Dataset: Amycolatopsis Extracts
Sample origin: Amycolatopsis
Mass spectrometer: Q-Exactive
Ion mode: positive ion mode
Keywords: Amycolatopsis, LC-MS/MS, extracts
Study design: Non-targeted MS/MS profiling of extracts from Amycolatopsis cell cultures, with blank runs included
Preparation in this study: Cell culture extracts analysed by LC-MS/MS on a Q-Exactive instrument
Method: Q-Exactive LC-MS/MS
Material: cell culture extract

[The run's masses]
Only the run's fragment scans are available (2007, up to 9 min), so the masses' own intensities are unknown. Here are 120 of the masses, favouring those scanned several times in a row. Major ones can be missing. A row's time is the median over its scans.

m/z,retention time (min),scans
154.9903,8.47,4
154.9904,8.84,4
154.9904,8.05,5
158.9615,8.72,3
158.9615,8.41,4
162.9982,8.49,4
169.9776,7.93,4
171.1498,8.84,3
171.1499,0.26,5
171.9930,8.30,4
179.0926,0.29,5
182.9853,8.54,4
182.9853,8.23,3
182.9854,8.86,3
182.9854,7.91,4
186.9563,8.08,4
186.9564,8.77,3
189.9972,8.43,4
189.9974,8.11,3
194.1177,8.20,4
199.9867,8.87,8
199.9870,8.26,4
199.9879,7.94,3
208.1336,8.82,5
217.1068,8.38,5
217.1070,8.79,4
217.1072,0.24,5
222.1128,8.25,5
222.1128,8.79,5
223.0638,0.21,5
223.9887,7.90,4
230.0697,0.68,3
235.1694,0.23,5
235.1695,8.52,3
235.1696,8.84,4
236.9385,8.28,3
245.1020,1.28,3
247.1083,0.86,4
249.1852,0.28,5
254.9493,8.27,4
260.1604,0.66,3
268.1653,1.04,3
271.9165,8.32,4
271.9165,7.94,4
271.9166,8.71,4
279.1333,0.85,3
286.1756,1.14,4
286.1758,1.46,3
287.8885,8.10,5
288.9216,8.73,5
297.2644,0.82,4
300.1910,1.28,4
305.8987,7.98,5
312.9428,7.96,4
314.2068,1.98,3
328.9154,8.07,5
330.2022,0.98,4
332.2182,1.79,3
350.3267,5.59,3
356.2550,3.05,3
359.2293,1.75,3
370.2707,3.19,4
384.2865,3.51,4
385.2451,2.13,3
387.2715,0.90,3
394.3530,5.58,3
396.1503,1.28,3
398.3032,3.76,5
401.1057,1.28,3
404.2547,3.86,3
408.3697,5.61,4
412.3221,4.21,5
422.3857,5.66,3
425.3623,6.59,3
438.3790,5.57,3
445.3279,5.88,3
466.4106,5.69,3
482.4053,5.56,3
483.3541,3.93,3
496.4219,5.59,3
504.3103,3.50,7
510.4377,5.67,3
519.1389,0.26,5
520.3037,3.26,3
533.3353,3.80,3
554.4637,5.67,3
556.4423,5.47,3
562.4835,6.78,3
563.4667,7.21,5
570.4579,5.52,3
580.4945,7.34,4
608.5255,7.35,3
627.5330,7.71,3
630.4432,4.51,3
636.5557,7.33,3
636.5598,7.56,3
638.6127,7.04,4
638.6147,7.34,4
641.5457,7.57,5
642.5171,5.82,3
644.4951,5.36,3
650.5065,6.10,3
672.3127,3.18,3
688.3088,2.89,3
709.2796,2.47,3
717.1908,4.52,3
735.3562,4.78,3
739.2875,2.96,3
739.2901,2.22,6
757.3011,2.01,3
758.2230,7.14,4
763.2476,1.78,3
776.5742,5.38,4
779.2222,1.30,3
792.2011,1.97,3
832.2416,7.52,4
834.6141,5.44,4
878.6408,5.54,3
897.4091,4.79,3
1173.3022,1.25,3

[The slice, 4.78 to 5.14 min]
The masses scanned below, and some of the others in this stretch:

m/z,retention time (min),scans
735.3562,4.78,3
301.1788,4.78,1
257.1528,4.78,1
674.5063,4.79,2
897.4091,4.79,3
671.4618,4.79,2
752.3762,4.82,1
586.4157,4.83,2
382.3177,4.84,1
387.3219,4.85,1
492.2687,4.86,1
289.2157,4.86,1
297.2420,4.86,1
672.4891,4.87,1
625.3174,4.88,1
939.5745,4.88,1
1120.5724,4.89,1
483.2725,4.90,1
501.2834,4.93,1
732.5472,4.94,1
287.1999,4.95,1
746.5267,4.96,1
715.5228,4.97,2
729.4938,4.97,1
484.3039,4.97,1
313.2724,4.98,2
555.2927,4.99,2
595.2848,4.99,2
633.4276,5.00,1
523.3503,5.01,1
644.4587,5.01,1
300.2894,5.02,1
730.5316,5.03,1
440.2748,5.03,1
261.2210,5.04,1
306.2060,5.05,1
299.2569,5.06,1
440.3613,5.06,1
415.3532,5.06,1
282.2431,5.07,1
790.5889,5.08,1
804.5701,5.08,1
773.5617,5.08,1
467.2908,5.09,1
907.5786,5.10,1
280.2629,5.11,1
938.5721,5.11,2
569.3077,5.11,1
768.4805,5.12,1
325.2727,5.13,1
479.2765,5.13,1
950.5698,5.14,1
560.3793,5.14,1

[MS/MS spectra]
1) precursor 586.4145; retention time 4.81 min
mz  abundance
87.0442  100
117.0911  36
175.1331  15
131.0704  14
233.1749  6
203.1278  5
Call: Ion C28H60NO11+, likely [M+NH4]+ of C28H56O11; structure open.
Assigned peaks: 233.1749 = C12H25O4+ | 203.1278 = C10H19O4+ | 175.1331 = C9H19O3+ | 131.0704 = C6H11O3+ | 117.0911 = C6H13O2+ | 87.0442 = C4H7O2+

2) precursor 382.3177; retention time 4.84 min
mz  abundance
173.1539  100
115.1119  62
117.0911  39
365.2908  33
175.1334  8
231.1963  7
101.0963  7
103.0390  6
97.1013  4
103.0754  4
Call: Ion C19H44NO6+, likely [M+NH4]+ of C19H40O6; structure open.
Chance of each structure for C19H40O6 [M+NH4]+: 5,8,11,14-tetramethyl-4,7,10,13,16-pentaoxaicosan-2-ol, CCCCOCC(C)OCC(C)OCC(C)OCC(C)OCC(C)O: 0.47 | CCCCOC(C)COC(C)COC(C)COC(C)COC(C)CO: 0.11 | CC(C)COC(C)COC(C)COC(C)COC(C)COC(C)CO: 0.09 | none of these: 0.33
Assigned peaks: 365.2908 = C19H41O6+ (loss of NH3) | 175.1334 = C9H19O3+ | 173.1539 = C10H21O2+ | 117.0911 = C6H13O2+ | 115.1119 = C7H15O+ | 103.0754 = C5H11O2+ | 103.0390 = C4H7O3+ | 101.0963 = C6H13O+ | 97.1013 = C7H13+

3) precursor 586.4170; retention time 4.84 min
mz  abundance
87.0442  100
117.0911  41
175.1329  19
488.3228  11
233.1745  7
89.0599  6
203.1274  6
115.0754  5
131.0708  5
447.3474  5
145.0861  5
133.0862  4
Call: Ion C28H60NO11+, likely [M+NH4]+ of C28H56O11; structure open.
Assigned peaks: 488.3228 = C25H46NO8+ | 233.1745 = C12H25O4+ | 203.1274 = C10H19O4+ | 175.1329 = C9H19O3+ | 145.0861 = C7H13O3+ | 133.0862 = C6H13O3+ | 131.0708 = C6H11O3+ | 117.0911 = C6H13O2+ | 115.0754 = C6H11O2+ | 89.0599 = C4H9O2+ | 87.0442 = C4H7O2+

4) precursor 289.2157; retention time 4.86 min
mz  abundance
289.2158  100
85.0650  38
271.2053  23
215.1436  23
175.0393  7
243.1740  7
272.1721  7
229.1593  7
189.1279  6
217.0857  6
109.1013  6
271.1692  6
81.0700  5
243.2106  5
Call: Ion formula C19H29O2+; adduct and structure open.
Assigned peaks: 289.2158 = C19H29O2+ (precursor) | 271.2053 = C19H27O+ (loss of H2O) | 243.2106 = C18H27+ (loss of CH2O2) | 243.1740 = C17H23O+ (loss of C2H6O) | 229.1593 = C16H21O+ (loss of C3H8O) | 215.1436 = C15H19O+ (loss of C4H10O) | 189.1279 = C13H17O+ | 109.1013 = C8H13+ | 85.0650 = C5H9O+ | 81.0700 = C6H9+

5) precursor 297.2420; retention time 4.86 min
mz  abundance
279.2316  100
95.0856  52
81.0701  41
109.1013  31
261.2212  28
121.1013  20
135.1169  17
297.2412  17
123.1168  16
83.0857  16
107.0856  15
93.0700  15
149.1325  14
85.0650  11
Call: Ion formula C18H33O3+; adduct and structure open.
Assigned peaks: 297.2412 = C18H33O3+ (precursor) | 279.2316 = C18H31O2+ (loss of H2O) | 261.2212 = C18H29O+ (loss of 2 H2O) | 149.1325 = C11H17+ | 135.1169 = C10H15+ | 123.1168 = C9H15+ | 121.1013 = C9H13+ | 109.1013 = C8H13+ | 107.0856 = C8H11+ | 95.0856 = C7H11+ | 93.0700 = C7H9+ | 85.0650 = C5H9O+ | 83.0857 = C6H11+ | 81.0701 = C6H9+

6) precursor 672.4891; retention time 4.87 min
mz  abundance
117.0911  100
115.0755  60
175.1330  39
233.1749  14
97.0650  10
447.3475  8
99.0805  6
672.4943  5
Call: Ion C33H70NO12+, likely [M+NH4]+ of C33H66O12; structure open.
Chance of each structure for C33H66O12 [M+NH4]+: CC(O)COC(C)COC(C)COC(C)COC(C)COC(C)COC(C)COC(C)COC(C)COC(C)COCC1CO1 (in silico): 0.13 | none of these: 0.87
Assigned peaks: 672.4943 = C33H70NO12+ (precursor) | 233.1749 = C12H25O4+ | 175.1330 = C9H19O3+ | 117.0911 = C6H13O2+ | 115.0755 = C6H11O2+ | 99.0805 = C6H11O+ | 97.0650 = C6H9O+

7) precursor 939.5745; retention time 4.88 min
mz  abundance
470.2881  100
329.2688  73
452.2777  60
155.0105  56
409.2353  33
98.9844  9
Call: Ion formula C42H89N2O16P2+; adduct and structure open.
Assigned peaks: 329.2688 = C19H37O4+ | 155.0105 = C3H8O5P+ | 98.9844 = H4O4P+

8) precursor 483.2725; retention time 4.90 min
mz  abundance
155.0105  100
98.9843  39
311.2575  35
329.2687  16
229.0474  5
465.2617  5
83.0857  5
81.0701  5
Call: Ion C22H44O9P+, likely [M+H]+ of C22H43O9P; structure open.
Assigned peaks: 465.2617 = C22H42O8P+ (loss of H2O) | 329.2687 = C19H37O4+ | 311.2575 = C19H35O3+ | 229.0474 = C6H14O7P+ | 155.0105 = C3H8O5P+ | 98.9843 = H4O4P+ | 83.0857 = C6H11+ | 81.0701 = C6H9+

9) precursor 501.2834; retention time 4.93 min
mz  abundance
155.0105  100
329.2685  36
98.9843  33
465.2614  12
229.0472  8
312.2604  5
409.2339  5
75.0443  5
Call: Ion formula probably C22H46O10P+.
Chance of each structure for C22H45O10P [M+H]+: CCCCCCCCCCCCCCCC(=O)OCC(O)C(O)OP(=O)(O)OCC(O)CO: 0.37 | CCCCCCCCCCCCCCCC(=O)OCC(COP(=O)(O)OCC(O)CO)OO: 0.08 | CC(C)CCCCCCCCCCCCC(=O)OCC(COC(C(O)CO)P(=O)(O)O)OO: 0.03 | none of these: 0.52
Assigned peaks: 465.2614 = C22H42O8P+ (loss of 2 H2O) | 409.2339 = C19H38O7P+ (loss of C3H8O3) | 329.2685 = C19H37O4+ | 229.0472 = C6H14O7P+ | 155.0105 = C3H8O5P+ | 98.9843 = H4O4P+ | 75.0443 = C3H7O2+

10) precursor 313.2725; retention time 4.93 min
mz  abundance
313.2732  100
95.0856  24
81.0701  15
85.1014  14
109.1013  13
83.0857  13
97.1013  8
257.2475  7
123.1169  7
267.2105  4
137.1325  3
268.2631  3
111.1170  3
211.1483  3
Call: Ion formula C19H37O3+; adduct and structure open.
Assigned peaks: 313.2732 = C19H37O3+ (precursor) | 257.2475 = C16H33O2+ (loss of C3H4O) | 137.1325 = C10H17+ | 123.1169 = C9H15+ | 111.1170 = C8H15+ | 109.1013 = C8H13+ | 97.1013 = C7H13+ | 95.0856 = C7H11+ | 85.1014 = C6H13+ | 83.0857 = C6H11+ | 81.0701 = C6H9+

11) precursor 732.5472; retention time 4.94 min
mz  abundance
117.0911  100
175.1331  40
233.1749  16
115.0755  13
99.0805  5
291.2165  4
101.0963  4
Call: [M+NH4]+ of C36H74O13, probably PPG (12), CC(O)COC(C)COC(C)COC(C)COC(C)COC(C)COC(C)COC(C)COC(C)COC(C)COC(C)COC(C)CO.
Chance of each structure for C36H74O13 [M+NH4]+: PPG (12), CC(O)COC(C)COC(C)COC(C)COC(C)COC(C)COC(C)COC(C)COC(C)COC(C)COC(C)COC(C)CO: 0.89 | none of these: 0.11
Assigned peaks: 291.2165 = C15H31O5+ | 233.1749 = C12H25O4+ | 175.1331 = C9H19O3+ | 117.0911 = C6H13O2+ | 115.0755 = C6H11O2+ | 101.0963 = C6H13O+ | 99.0805 = C6H11O+

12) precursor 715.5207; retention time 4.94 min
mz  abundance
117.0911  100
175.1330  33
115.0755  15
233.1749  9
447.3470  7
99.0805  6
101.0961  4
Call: Comes out with scan 11, and together they fit one molecule, C36H74O13, as [M+NH4]+ there and [M+H]+ here. [M+H]+ of C36H74O13; best candidate, uncertain: PPG (12), CC(O)COC(C)COC(C)COC(C)COC(C)COC(C)COC(C)COC(C)COC(C)COC(C)COC(C)COC(C)CO.
Chance of each structure for C36H74O13 [M+H]+: PPG (12), CC(O)COC(C)COC(C)COC(C)COC(C)COC(C)COC(C)COC(C)COC(C)COC(C)COC(C)COC(C)CO: 0.69 | none of these: 0.31
Assigned peaks: 233.1749 = C12H25O4+ | 175.1330 = C9H19O3+ | 117.0911 = C6H13O2+ | 115.0755 = C6H11O2+ | 101.0961 = C6H13O+ | 99.0805 = C6H11O+

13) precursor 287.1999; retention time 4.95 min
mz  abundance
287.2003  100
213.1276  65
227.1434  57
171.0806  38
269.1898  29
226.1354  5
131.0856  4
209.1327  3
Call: Ion formula C19H27O2+; adduct and structure open. Class: Prenol lipids.
Assigned peaks: 287.2003 = C19H27O2+ (precursor) | 269.1898 = C19H25O+ (loss of H2O) | 227.1434 = C16H19O+ (loss of C3H8O) | 213.1276 = C15H17O+ (loss of C4H10O) | 209.1327 = C16H17+ | 171.0806 = C12H11O+ | 131.0856 = C10H11+

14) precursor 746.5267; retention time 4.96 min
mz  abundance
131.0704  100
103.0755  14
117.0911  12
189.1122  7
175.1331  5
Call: Ion C36H76NO14+, likely [M+NH4]+ of C36H72O14; structure open.
Chance of each structure for C36H72O14 [M+NH4]+: CC(O)COC(C)COC(C)COC(C)COC(C)COC(C)COC(C)COC(C)COC(C)COC(C)COC(C)COC(C)C(=O)O (in silico): 0.10 | CC(O)COC(C)COC(C)COC(C)COC(C)COC(C)COC(C)COC(C)COC(C)COC(C)COC(C)COCCC(=O)O: 0.05 | none of these: 0.85
Assigned peaks: 189.1122 = C9H17O4+ | 175.1331 = C9H19O3+ | 131.0704 = C6H11O3+ | 117.0911 = C6H13O2+ | 103.0755 = C5H11O2+

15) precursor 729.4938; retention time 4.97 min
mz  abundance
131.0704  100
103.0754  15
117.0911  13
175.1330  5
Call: Ion C36H73O14+, likely [M+H]+ of C36H72O14; structure open.
Chance of each structure for C36H72O14 [M+H]+: CC(O)COC(C)COC(C)COC(C)COC(C)COC(C)COC(C)COC(C)COC(C)COC(C)COC(C)COCCC(=O)O: 0.08 | CC(O)COC(C)COC(C)COC(C)COC(C)COC(C)COC(C)COC(C)COC(C)COC(C)COC(C)COC(C)C(=O)O (in silico): 0.06 | none of these: 0.86
Assigned peaks: 175.1330 = C9H19O3+ | 131.0704 = C6H11O3+ | 117.0911 = C6H13O2+ | 103.0754 = C5H11O2+

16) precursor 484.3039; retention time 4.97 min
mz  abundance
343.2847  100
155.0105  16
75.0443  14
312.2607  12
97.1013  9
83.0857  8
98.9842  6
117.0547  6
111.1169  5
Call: Ion formula C22H47NO8P+; adduct and structure open.
Assigned peaks: 343.2847 = C20H39O4+ | 155.0105 = C3H8O5P+ | 117.0547 = C5H9O3+ | 111.1169 = C8H15+ | 98.9842 = H4O4P+ | 97.1013 = C7H13+ | 83.0857 = C6H11+ | 75.0443 = C3H7O2+

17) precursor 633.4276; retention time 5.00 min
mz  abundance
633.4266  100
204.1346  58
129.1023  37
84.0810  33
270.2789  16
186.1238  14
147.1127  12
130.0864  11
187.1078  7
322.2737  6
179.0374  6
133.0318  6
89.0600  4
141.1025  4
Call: By mass alone: 147.1127 C6H15N2O2+, 141.1025 C7H13N2O+, 89.0600 C4H9O2+, 84.0810 C5H10N+. Often a marker: 84.0810 (lysine or pipecolate immonium); isomers are possible.

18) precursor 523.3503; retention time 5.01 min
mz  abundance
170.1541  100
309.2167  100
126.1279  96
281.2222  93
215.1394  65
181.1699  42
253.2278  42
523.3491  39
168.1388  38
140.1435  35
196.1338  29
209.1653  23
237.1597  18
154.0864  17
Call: By mass alone: 168.1388 C10H18NO+, 140.1435 C9H18N+, 126.1279 C8H16N+.

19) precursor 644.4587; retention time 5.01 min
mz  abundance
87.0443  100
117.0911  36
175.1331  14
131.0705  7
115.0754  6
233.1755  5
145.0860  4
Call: Ion C31H66NO12+, likely [M+NH4]+ of C31H62O12; structure open.
Assigned peaks: 233.1755 = C12H25O4+ | 175.1331 = C9H19O3+ | 145.0860 = C7H13O3+ | 131.0705 = C6H11O3+ | 117.0911 = C6H13O2+ | 115.0754 = C6H11O2+ | 87.0443 = C4H7O2+

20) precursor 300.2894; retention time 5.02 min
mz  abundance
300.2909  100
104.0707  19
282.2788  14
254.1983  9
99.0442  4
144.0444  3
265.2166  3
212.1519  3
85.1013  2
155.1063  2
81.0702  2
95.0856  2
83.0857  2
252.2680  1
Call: Ion C18H38NO2+, likely [M+H]+ of C18H37NO2; structure open.
Assigned peaks: 300.2909 = C18H38NO2+ (precursor) | 282.2788 = C18H36NO+ (loss of H2O) | 252.2680 = C17H34N+ (loss of CH4O2) | 155.1063 = C9H15O2+ | 104.0707 = C4H10NO2+ | 99.0442 = C5H7O2+ | 95.0856 = C7H11+ | 85.1013 = C6H13+ | 83.0857 = C6H11+ | 81.0702 = C6H9+

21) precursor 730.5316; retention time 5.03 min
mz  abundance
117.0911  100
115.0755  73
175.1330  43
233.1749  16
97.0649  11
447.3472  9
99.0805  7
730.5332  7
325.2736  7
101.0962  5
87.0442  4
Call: Ion C36H76NO13+, likely [M+NH4]+ of C36H72O13; structure open.
Chance of each structure for C36H72O13 [M+NH4]+: CC(O)COC(C)COC(C)COC(C)COC(C)COC(C)COC(C)COC(C)COC(C)COC(C)COC(C)COCC1CO1 (in silico): 0.11 | none of these: 0.89
Assigned peaks: 730.5332 = C36H76NO13+ (precursor) | 325.2736 = C20H37O3+ | 233.1749 = C12H25O4+ | 175.1330 = C9H19O3+ | 117.0911 = C6H13O2+ | 115.0755 = C6H11O2+ | 101.0962 = C6H13O+ | 99.0805 = C6H11O+ | 97.0649 = C6H9O+ | 87.0442 = C4H7O2+

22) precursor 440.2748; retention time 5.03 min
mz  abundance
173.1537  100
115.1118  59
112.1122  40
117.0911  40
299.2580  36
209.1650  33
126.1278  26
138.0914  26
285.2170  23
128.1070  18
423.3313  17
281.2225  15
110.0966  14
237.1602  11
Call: lysophosphatidylethanolamine; LPE 15:0; C20H42NO7P; [M+H]+. Branching and the place of the chain on the backbone are not determined.
Assigned peaks: 299.2580 = C18H35O3+ | 173.1537 = C10H21O2+ | 138.0914 = C8H12NO+ | 128.1070 = C7H14NO+ | 126.1278 = C8H16N+ | 117.0911 = C6H13O2+ | 115.1118 = C7H15O+ | 112.1122 = C7H14N+ | 110.0966 = C7H12N+

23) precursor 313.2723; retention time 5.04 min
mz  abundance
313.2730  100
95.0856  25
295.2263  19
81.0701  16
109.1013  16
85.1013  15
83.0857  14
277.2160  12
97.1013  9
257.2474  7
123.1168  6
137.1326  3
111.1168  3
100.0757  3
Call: Ion formula C19H37O3+; adduct and structure open.
Assigned peaks: 313.2730 = C19H37O3+ (precursor) | 257.2474 = C16H33O2+ (loss of C3H4O) | 137.1326 = C10H17+ | 123.1168 = C9H15+ | 111.1168 = C8H15+ | 109.1013 = C8H13+ | 97.1013 = C7H13+ | 95.0856 = C7H11+ | 85.1013 = C6H13+ | 83.0857 = C6H11+ | 81.0701 = C6H9+

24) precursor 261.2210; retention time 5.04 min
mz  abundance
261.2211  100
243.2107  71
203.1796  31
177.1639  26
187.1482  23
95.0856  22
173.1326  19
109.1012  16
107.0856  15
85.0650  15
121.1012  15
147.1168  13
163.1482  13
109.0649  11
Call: Ion formula C18H29O+; adduct and structure open.
Assigned peaks: 261.2211 = C18H29O+ (precursor) | 243.2107 = C18H27+ (loss of H2O) | 203.1796 = C15H23+ (loss of C3H6O) | 187.1482 = C14H19+ (loss of C4H10O) | 177.1639 = C13H21+ (loss of C5H8O) | 173.1326 = C13H17+ (loss of C5H12O) | 163.1482 = C12H19+ (loss of C6H10O) | 147.1168 = C11H15+ | 121.1012 = C9H13+ | 109.1012 = C8H13+ | 109.0649 = C7H9O+ | 107.0856 = C8H11+ | 95.0856 = C7H11+ | 85.0650 = C5H9O+

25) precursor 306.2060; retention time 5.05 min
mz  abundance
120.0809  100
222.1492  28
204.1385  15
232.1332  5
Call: Ion C18H28NO3+, likely [M+H]+ of C18H27NO3; structure open.
Assigned peaks: 232.1332 = C14H18NO2+ (loss of C4H10O) | 222.1492 = C13H20NO2+ (loss of C5H8O) | 204.1385 = C13H18NO+ | 120.0809 = C8H10N+

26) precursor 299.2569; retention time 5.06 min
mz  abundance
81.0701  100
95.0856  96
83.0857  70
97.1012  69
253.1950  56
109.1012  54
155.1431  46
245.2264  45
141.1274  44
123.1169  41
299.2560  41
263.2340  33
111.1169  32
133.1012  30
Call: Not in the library, but it fragments like FA 18:2 offset by +18.0106 = +H2O. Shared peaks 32, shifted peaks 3. Ion formula C18H35O3+. Treat the relationship as a lead only.
Assigned peaks: 299.2560 = C18H35O3+ (precursor) | 245.2264 = C18H29+ (loss of 3 H2O) | 155.1431 = C10H19O+ | 141.1274 = C9H17O+ | 133.1012 = C10H13+ | 123.1169 = C9H15+ | 111.1169 = C8H15+ | 109.1012 = C8H13+ | 97.1012 = C7H13+ | 95.0856 = C7H11+ | 83.0857 = C6H11+ | 81.0701 = C6H9+

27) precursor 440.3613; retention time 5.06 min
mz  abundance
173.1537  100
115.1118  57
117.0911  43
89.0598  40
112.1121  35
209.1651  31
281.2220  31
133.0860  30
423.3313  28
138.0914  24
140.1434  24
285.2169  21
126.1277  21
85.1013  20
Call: Ion formula probably C22H50NO7+. This scan alone may not settle the call.
Assigned peaks: 423.3313 = C22H47O7+ (loss of NH3) | 173.1537 = C10H21O2+ | 133.0860 = C6H13O3+ | 117.0911 = C6H13O2+ | 115.1118 = C7H15O+ | 89.0598 = C4H9O2+ | 85.1013 = C6H13+

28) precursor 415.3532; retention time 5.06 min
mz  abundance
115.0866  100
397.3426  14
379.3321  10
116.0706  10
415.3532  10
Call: Ion C23H47N2O4+, likely [M+H]+ of C23H46N2O4; structure open.
Chance of each structure for C23H46N2O4 [M+H]+: 3-hydroxyoctadecanoyl ornithine, CCCCCCCCCCCCCCCC(O)CC(=O)NC(CCCN)C(=O)O: 0.20 | none of these: 0.80
Assigned peaks: 415.3532 = C23H47N2O4+ (precursor) | 397.3426 = C23H45N2O3+ (loss of H2O) | 379.3321 = C23H43N2O2+ (loss of 2 H2O) | 116.0706 = C5H10NO2+ | 115.0866 = C5H11N2O+

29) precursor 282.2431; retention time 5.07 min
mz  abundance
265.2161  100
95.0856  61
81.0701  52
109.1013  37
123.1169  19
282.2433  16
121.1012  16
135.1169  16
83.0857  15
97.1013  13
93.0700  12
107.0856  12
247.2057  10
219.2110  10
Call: Ion formula C17H32NO2+; adduct and structure open.
Assigned peaks: 282.2433 = C17H32NO2+ (precursor) | 265.2161 = C17H29O2+ (loss of NH3) | 247.2057 = C17H27O+ (loss of H2O + NH3) | 219.2110 = C16H27+ (loss of CH5NO2) | 135.1169 = C10H15+ | 123.1169 = C9H15+ | 121.1012 = C9H13+ | 109.1013 = C8H13+ | 107.0856 = C8H11+ | 97.1013 = C7H13+ | 95.0856 = C7H11+ | 93.0700 = C7H9+ | 83.0857 = C6H11+ | 81.0701 = C6H9+

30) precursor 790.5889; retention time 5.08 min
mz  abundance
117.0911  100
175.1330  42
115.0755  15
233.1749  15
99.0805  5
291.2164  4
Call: [M+NH4]+ of C39H80O14, probably CC(O)COC(C)COC(C)COC(C)COC(C)COC(C)COC(C)COC(C)COC(C)COC(C)COC(C)COC(C)COC(C)CO.
Chance of each structure for C39H80O14 [M+NH4]+: CC(O)COC(C)COC(C)COC(C)COC(C)COC(C)COC(C)COC(C)COC(C)COC(C)COC(C)COC(C)COC(C)CO: 0.76 | none of these: 0.24
Assigned peaks: 291.2164 = C15H31O5+ | 233.1749 = C12H25O4+ | 175.1330 = C9H19O3+ | 117.0911 = C6H13O2+ | 115.0755 = C6H11O2+ | 99.0805 = C6H11O+

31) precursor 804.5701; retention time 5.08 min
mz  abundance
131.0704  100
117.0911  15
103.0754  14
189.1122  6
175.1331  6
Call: Ion C39H82NO15+, likely [M+NH4]+ of C39H78O15; structure open.
Chance of each structure for C39H78O15 [M+NH4]+: CC(O)COC(C)COC(C)COC(C)COC(C)COC(C)COC(C)COC(C)COC(C)COC(C)COC(C)COC(C)COC(C)C(=O)O (in silico): 0.07 | CC(O)COC(C)COC(C)COC(C)COC(C)COC(C)COC(C)COC(C)COC(C)COC(C)COC(C)COC(C)COCCC(=O)O: 0.06 | none of these: 0.87
Assigned peaks: 189.1122 = C9H17O4+ | 175.1331 = C9H19O3+ | 131.0704 = C6H11O3+ | 117.0911 = C6H13O2+ | 103.0754 = C5H11O2+

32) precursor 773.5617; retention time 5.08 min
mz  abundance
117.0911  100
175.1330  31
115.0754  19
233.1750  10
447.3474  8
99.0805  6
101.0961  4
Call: Appears at about the same time as scan 30, and the two masses fit one molecule, C39H80O14, as [M+NH4]+ there and [M+H]+ here. [M+H]+ of C39H80O14; best candidate, uncertain: CC(O)COC(C)COC(C)COC(C)COC(C)COC(C)COC(C)COC(C)COC(C)COC(C)COC(C)COC(C)COC(C)CO.
Chance of each structure for C39H80O14 [M+H]+: CC(O)COC(C)COC(C)COC(C)COC(C)COC(C)COC(C)COC(C)COC(C)COC(C)COC(C)COC(C)COC(C)CO: 0.65 | none of these: 0.35
Assigned peaks: 233.1750 = C12H25O4+ | 175.1330 = C9H19O3+ | 117.0911 = C6H13O2+ | 115.0754 = C6H11O2+ | 101.0961 = C6H13O+ | 99.0805 = C6H11O+

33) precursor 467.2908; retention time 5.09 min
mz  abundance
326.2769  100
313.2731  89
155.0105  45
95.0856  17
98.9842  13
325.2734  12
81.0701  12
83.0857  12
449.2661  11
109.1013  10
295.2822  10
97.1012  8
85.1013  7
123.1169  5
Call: By mass alone: 109.1013 C8H13+, 97.1012 C7H13+, 95.0856 C7H11+, 85.1013 C6H13+, 83.0857 C6H11+, 81.0701 C6H9+.

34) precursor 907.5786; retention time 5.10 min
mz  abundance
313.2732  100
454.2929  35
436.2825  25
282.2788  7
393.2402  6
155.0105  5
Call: Ion formula C42H89N2O14P2+; adduct and structure open.
Assigned peaks: 313.2732 = C19H37O3+ | 282.2788 = C18H36NO+ | 155.0105 = C3H8O5P+

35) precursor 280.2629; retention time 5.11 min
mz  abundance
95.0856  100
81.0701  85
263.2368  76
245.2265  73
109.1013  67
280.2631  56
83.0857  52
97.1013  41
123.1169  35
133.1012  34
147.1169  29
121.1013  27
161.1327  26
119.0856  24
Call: Ion formula C18H34NO+; adduct and structure open.
Assigned peaks: 280.2631 = C18H34NO+ (precursor) | 263.2368 = C18H31O+ (loss of NH3) | 245.2265 = C18H29+ (loss of H2O + NH3) | 147.1169 = C11H15+ | 133.1012 = C10H13+ | 123.1169 = C9H15+ | 121.1013 = C9H13+ | 119.0856 = C9H11+ | 109.1013 = C8H13+ | 97.1013 = C7H13+ | 95.0856 = C7H11+ | 83.0857 = C6H11+ | 81.0701 = C6H9+

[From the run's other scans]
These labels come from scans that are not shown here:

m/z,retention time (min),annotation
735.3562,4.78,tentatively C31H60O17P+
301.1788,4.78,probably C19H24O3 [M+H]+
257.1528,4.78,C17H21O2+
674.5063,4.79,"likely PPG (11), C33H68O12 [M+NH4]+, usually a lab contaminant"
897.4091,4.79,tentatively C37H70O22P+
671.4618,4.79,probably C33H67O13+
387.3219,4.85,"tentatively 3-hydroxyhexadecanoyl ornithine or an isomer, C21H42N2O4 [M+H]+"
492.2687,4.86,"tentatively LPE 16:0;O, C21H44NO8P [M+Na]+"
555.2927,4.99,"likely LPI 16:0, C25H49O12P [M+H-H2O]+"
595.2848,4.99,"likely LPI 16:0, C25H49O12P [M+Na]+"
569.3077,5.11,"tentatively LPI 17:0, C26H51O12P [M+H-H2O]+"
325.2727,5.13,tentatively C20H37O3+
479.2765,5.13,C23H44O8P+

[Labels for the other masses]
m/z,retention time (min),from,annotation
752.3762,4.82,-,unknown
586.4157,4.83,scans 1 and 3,probably C28H56O11 [M+NH4]+
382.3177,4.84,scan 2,probably C19H40O6 [M+NH4]+
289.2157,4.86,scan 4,C19H29O2+
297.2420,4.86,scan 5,C18H33O3+
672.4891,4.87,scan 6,probably C33H66O12 [M+NH4]+
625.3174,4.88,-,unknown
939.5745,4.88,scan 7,C42H89N2O16P2+
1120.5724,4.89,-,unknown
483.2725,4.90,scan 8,probably C22H43O9P [M+H]+
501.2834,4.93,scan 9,tentatively C22H46O10P+
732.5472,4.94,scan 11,"likely PPG (12), C36H74O13 [M+NH4]+, usually a lab contaminant"
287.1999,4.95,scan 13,C19H27O2+
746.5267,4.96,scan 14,probably C36H72O14 [M+NH4]+
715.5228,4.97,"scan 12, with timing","probably [M+H]+ of the molecule that gives 732.5472 (likely PPG (12)), usually a lab contaminant"
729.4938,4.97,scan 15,probably C36H72O14 [M+H]+
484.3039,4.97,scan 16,C22H47NO8P+
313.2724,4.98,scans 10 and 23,C19H37O3+
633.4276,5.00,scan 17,unknown
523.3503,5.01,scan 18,unknown
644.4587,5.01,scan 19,probably C31H62O12 [M+NH4]+
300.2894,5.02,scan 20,probably C18H37NO2 [M+H]+
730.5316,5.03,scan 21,probably C36H72O13 [M+NH4]+
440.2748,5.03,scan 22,"LPE 15:0, C20H42NO7P [M+H]+"
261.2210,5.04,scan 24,C18H29O+
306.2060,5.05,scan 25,probably C18H27NO3 [M+H]+
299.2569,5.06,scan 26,C18H35O3+
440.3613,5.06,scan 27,tentatively C22H50NO7+
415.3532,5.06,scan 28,probably C23H46N2O4 [M+H]+
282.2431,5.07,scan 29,C17H32NO2+
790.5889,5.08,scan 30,"likely CC(O)COC(C)COC(C)COC(C)COC(C)COC(C)COC(C)COC(C)COC(C)COC(C)COC(C)COC(C)COC(C)CO, C39H80O14 [M+NH4]+, usually a lab contaminant"
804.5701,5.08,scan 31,probably C39H78O15 [M+NH4]+
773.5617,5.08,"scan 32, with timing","probably [M+H]+ of the molecule that gives 790.5889 (C39H80O14), usually a lab contaminant"
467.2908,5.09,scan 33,unknown
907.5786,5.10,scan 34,C42H89N2O14P2+
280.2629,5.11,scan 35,C18H34NO+
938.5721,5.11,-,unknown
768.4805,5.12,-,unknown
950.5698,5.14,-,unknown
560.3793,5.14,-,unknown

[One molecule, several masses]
- At 4.94 min, 2 masses probably come from one molecule, likely PPG (12) (C36H74O13), usually a lab contaminant: 732.5472 [M+NH4]+ and 715.5228 [M+H]+.
- At 5.08 min, 2 masses probably come from one molecule, likely CC(O)COC(C)COC(C)COC(C)COC(C)COC(C)COC(C)COC(C)COC(C)COC(C)COC(C)COC(C)COC(C)CO (C39H80O14), usually a lab contaminant: 790.5889 [M+NH4]+ and 773.5617 [M+H]+.